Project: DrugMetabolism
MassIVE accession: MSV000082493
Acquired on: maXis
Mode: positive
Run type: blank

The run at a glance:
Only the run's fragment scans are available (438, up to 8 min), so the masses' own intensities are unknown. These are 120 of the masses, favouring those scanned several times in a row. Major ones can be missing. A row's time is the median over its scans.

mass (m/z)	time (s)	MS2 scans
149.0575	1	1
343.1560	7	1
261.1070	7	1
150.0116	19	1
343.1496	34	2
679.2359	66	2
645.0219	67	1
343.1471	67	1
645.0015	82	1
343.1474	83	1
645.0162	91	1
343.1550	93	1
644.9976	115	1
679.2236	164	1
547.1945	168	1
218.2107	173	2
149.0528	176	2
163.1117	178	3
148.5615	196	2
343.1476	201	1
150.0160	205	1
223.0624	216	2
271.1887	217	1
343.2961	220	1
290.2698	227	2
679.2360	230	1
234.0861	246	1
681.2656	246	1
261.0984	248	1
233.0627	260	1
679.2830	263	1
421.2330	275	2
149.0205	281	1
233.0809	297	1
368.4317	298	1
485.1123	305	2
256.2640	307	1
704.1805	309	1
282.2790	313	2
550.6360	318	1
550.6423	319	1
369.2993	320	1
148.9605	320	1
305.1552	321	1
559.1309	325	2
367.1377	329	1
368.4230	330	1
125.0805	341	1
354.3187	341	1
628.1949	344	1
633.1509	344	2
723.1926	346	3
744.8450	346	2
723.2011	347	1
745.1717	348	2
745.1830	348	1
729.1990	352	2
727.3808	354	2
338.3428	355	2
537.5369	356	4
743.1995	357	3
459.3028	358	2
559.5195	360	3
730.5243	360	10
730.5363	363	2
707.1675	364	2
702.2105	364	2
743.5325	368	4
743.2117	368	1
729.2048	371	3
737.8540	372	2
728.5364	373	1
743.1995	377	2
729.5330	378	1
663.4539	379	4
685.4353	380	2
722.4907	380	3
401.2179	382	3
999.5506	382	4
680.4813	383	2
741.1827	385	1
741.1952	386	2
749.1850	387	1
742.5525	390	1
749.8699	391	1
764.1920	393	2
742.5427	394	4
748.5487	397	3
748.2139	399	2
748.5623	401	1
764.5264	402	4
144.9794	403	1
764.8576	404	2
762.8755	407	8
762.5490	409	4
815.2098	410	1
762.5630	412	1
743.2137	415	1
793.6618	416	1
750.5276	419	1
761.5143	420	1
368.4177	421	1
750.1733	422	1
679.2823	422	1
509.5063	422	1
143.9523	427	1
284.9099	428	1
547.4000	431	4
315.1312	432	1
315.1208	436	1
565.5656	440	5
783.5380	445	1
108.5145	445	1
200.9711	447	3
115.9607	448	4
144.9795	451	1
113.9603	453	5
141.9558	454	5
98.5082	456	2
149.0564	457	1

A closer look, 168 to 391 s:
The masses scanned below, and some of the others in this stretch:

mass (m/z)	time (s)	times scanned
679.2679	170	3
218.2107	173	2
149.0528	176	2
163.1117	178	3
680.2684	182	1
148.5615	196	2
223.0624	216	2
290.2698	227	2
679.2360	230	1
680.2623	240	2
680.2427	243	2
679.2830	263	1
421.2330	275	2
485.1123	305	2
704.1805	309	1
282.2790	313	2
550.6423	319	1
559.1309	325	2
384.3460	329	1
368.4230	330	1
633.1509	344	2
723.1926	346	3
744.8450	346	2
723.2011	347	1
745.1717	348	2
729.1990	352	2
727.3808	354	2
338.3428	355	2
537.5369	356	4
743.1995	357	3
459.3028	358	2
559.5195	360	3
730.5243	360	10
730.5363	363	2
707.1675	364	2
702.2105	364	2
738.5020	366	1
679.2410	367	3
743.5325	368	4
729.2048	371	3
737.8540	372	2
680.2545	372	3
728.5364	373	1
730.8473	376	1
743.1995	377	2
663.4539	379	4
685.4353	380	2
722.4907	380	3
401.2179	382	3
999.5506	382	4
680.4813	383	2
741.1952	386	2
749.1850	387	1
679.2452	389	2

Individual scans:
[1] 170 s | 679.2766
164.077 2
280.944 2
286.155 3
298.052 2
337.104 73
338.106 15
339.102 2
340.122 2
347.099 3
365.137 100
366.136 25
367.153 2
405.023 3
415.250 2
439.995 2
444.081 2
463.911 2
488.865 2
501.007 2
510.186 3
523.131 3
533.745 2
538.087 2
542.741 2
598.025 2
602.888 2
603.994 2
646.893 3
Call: Ranked ion formulas (unconfirmed): C37H43O12+, score 0.24.

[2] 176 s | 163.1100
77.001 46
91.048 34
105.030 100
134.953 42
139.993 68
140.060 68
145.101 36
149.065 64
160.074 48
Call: Tentative composition C11H15O+. This scan alone may not settle the call.

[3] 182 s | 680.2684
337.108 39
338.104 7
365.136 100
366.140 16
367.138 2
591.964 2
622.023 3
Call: Ranked ion formulas (unconfirmed): C36H42NO12+, score 0.17.

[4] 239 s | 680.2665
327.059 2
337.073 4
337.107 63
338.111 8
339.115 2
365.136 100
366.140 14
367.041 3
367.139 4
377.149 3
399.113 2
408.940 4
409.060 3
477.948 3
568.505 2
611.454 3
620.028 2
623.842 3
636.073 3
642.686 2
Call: Ranked ion formulas (unconfirmed): C36H42NO12+, score 0.08.

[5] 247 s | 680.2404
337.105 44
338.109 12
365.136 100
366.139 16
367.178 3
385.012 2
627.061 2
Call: Ranked ion formulas (unconfirmed): C28H42NO18+, score 0.44.

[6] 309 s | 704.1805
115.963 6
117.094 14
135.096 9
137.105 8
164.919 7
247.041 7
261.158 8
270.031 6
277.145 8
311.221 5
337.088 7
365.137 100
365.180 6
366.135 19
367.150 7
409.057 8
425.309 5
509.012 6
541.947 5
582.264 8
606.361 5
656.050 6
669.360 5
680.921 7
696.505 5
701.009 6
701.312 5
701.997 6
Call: C31H34BrF3N7O4+ fits the precursor's mass; [M+H]+ of C31H33BrF3N7O4. Structure not assigned.
Fragment ions: 135.096 C7H13F2+ | 137.105 C8H13N2+ | 164.919 C3H2BrO3+ | 582.264 C29H34F2N7O4+

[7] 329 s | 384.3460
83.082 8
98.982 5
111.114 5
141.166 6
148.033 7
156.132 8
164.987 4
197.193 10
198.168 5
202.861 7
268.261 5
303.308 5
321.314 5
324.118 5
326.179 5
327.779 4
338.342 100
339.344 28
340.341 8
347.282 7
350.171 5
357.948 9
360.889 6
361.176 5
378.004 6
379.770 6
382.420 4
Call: Composition C23H46NO3+; not identified further.
Fragment ions: 268.261 C17H34NO+ | 321.314 C22H41O+ loss of CH5NO2 | 338.342 C22H44NO+ loss of CH2O2

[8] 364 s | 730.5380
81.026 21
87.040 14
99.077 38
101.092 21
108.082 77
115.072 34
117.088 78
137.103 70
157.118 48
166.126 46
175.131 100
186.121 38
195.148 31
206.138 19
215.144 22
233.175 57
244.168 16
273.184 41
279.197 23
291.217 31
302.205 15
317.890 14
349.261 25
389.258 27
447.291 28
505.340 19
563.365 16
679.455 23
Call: Tentative composition C40H77NO8P+. This scan alone may not settle the call.

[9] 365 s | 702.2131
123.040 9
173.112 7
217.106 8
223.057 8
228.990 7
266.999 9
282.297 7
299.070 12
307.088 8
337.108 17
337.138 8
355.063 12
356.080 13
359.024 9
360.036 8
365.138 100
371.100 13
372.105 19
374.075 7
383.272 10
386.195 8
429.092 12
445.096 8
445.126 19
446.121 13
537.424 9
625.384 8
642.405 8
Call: Reads as siloxane background ion. This scan alone may not settle the call.

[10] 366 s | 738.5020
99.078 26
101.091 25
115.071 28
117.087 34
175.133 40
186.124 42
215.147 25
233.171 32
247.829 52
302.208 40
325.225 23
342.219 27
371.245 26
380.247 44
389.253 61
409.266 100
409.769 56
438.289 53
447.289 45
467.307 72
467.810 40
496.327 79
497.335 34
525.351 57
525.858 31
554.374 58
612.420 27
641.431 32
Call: Ranked ion formulas (unconfirmed): C41H73NO8P+, score 0.11.

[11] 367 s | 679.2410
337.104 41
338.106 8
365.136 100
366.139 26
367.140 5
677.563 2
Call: Ranked ion formulas (unconfirmed): C29H43O18+, score 0.24; C36H39O13+, score 0.12.

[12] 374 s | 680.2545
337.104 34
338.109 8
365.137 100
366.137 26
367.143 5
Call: Ranked ion formulas (unconfirmed): C32H42NO15+, score 0.23.

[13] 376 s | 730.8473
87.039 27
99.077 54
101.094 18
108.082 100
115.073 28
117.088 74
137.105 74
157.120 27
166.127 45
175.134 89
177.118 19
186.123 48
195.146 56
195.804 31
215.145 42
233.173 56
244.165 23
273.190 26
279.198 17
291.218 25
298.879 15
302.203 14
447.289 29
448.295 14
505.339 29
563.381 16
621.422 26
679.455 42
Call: Low-mass fragments fit 108.082 C7H10N+.

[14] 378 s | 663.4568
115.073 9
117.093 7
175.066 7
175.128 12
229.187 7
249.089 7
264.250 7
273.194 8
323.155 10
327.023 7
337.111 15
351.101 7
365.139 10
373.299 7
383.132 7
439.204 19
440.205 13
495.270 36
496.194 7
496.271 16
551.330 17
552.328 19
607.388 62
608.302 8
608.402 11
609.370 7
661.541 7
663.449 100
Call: Ion C42H64O4P+, likely [M+H]+ of C42H63O4P; structure open.
Possible structures for C42H63O4P [M+H]+ (probability): 0.32 Tris(2,4-di-tert-butylphenyl)phosphate, CC(C)(C)c1ccc(OP(=O)(Oc2ccc(C(C)(C)C)cc2C(C)(C)C)Oc2ccc(C(C)(C)C)cc2C(C)(C)C)c(C(C)(C)C)c1 | 0.04 tris(2,6-ditert-butylphenyl) phosphate, CC(C)(C)c1cccc(C(C)(C)C)c1OP(=O)(Oc1c(C(C)(C)C)cccc1C(C)(C)C)Oc1c(C(C)(C)C)cccc1C(C)(C)C | 0.03 CC(C)(C)c1cc(OP(=O)(Oc2ccc(C(C)(C)C)cc2C(C)(C)C)Oc2ccc(C(C)(C)C)cc2C(C)(C)C)cc(C(C)(C)C)c1 | 0.61 something else
Fragment ions: 439.204 C26H32O4P+ | 551.330 C34H48O4P+ | 607.388 C38H56O4P+ loss of C4H8 | 663.449 C42H64O4P+ precursor

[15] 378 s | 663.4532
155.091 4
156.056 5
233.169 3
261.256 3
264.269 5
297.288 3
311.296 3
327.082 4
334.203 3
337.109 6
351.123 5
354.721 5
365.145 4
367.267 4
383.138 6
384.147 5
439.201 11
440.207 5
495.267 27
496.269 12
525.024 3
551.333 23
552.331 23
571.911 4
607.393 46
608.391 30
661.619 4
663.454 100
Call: Composition C42H64O4P+; not identified further.
Fragment ions: 261.256 C19H33+ | 383.138 C22H24O4P+ | 439.201 C26H32O4P+ | 495.267 C30H40O4P+ | 607.393 C38H56O4P+ loss of C4H8 | 663.454 C42H64O4P+ precursor

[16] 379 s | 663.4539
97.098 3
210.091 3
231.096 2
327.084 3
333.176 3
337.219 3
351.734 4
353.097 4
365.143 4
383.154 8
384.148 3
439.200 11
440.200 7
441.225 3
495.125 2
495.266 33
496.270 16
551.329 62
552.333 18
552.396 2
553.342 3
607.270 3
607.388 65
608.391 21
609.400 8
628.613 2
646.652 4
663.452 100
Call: Level 3: C42H63O4P | [M+H]+ | Tris(2,4-di-tert-butylphenyl)phosphate or isomer | CC(C)(C)c1ccc(OP(=O)(Oc2ccc(C(C)(C)C)cc2C(C)(C)C)Oc2ccc(C(C)(C)C)cc2C(C)(C)C)c(C(C)(C)C)c1.
Fragment ions: 439.200 C26H32O4P+ | 495.266 C30H40O4P+ | 551.329 C34H48O4P+ | 607.388 C38H56O4P+ loss of C4H8 | 609.400 C38H58O4P+ loss of C4H6 | 663.452 C42H64O4P+ precursor

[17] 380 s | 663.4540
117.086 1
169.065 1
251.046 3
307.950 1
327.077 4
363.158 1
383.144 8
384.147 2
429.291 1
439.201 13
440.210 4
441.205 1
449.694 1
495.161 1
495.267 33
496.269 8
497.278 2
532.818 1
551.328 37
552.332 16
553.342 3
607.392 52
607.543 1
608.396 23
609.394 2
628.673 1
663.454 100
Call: [M+H]+ of Tris(2,4-di-tert-butylphenyl)phosphate (C42H63O4P); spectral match. CC(C)(C)c1ccc(OP(=O)(Oc2ccc(C(C)(C)C)cc2C(C)(C)C)Oc2ccc(C(C)(C)C)cc2C(C)(C)C)c(C(C)(C)C)c1.
Fragment ions: 439.201 C26H32O4P+ | 495.267 C30H40O4P+ | 497.278 C30H42O4P+ | 551.328 C34H48O4P+ | 607.392 C38H56O4P+ loss of C4H8 | 663.454 C42H64O4P+ precursor

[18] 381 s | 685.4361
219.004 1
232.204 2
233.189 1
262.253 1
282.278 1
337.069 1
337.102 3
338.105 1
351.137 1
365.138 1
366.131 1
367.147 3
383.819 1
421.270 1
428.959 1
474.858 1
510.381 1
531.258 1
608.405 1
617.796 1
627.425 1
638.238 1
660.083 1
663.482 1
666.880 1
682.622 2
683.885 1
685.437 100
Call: Elutes with scan 17, and the two masses fit one molecule, C42H63O4P, as [M+H]+ there and [M+Na]+ here. So this ion is probably C42H63NaO4P+.

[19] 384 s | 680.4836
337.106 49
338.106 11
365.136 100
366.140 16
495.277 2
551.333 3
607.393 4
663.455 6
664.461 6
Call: Elutes with scan 17, and the two masses fit one molecule, C42H63O4P, as [M+H]+ there and [M+NH4]+ here. That would make the ion C42H67NO4P+.

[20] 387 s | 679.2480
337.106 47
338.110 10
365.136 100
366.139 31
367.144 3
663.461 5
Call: Ranked ion formulas (unconfirmed): C29H43O18+, score 0.10.

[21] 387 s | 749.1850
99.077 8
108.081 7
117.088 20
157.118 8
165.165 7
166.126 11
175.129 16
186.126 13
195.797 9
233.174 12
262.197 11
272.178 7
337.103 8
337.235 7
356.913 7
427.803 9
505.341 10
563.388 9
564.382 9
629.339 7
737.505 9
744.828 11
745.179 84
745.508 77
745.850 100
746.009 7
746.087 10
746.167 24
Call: Low-mass fragments fit 165.165 C12H21+, 108.081 C7H10N+.

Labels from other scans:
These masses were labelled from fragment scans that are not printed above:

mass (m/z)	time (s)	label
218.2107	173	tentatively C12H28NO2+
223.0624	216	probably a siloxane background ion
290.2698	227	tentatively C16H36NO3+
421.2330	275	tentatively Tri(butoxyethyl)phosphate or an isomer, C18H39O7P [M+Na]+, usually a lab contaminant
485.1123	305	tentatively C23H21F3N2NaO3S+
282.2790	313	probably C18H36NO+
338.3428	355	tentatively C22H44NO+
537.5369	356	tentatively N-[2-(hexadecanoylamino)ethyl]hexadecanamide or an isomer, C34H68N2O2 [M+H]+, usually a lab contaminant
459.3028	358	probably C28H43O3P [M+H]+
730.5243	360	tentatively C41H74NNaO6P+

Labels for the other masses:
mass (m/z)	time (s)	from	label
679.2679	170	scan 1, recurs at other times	unknown (perhaps background, or a peak's tail)
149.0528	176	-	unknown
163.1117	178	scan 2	tentatively C11H15O+
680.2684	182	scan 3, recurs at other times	unknown (perhaps background, or a peak's tail)
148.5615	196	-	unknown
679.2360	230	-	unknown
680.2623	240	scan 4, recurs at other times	unknown (perhaps background, or a peak's tail)
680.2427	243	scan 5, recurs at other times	unknown (perhaps background, or a peak's tail)
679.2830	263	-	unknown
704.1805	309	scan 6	probably C31H33BrF3N7O4 [M+H]+
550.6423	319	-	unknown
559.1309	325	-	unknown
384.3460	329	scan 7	C23H46NO3+
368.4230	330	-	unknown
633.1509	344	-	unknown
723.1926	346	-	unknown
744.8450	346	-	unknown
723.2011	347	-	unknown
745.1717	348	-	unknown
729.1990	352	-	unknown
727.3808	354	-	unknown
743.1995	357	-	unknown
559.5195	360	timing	probably [M+Na]+ of the molecule that gives 537.5369 (tentatively N-[2-(hexadecanoylamino)ethyl]hexadecanamide or an isomer), usually a lab contaminant
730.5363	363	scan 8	tentatively C40H77NO8P+
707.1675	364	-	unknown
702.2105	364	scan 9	probably a siloxane background ion
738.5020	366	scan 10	unknown
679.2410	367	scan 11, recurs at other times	unknown (perhaps background, or a peak's tail)
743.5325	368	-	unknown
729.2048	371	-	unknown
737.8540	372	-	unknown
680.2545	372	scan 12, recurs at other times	unknown (perhaps background, or a peak's tail)
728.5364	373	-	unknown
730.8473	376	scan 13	unknown
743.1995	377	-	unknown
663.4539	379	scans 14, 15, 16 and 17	putatively Tris(2,4-di-tert-butylphenyl)phosphate, C42H63O4P [M+H]+, usually a lab contaminant
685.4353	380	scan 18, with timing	probably [M+Na]+ of the molecule that gives 663.4539 (putatively Tris(2,4-di-tert-butylphenyl)phosphate), usually a lab contaminant
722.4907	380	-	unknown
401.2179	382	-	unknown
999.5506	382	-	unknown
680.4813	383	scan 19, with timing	probably [M+NH4]+ of the molecule that gives 663.4539 (putatively Tris(2,4-di-tert-butylphenyl)phosphate), usually a lab contaminant
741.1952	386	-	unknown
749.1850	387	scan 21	unknown
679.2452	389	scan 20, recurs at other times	unknown (perhaps background, or a peak's tail)

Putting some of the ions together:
- At 356 s, 2 masses probably come from one molecule, tentatively N-[2-(hexadecanoylamino)ethyl]hexadecanamide or an isomer (C34H68N2O2), usually a lab contaminant: 537.5369 [M+H]+ and 559.5195 [M+Na]+.
- At 379 s, 3 masses probably come from one molecule, putatively Tris(2,4-di-tert-butylphenyl)phosphate (C42H63O4P), usually a lab contaminant: 663.4539 [M+H]+, 685.4353 [M+Na]+ and 680.4813 [M+NH4]+.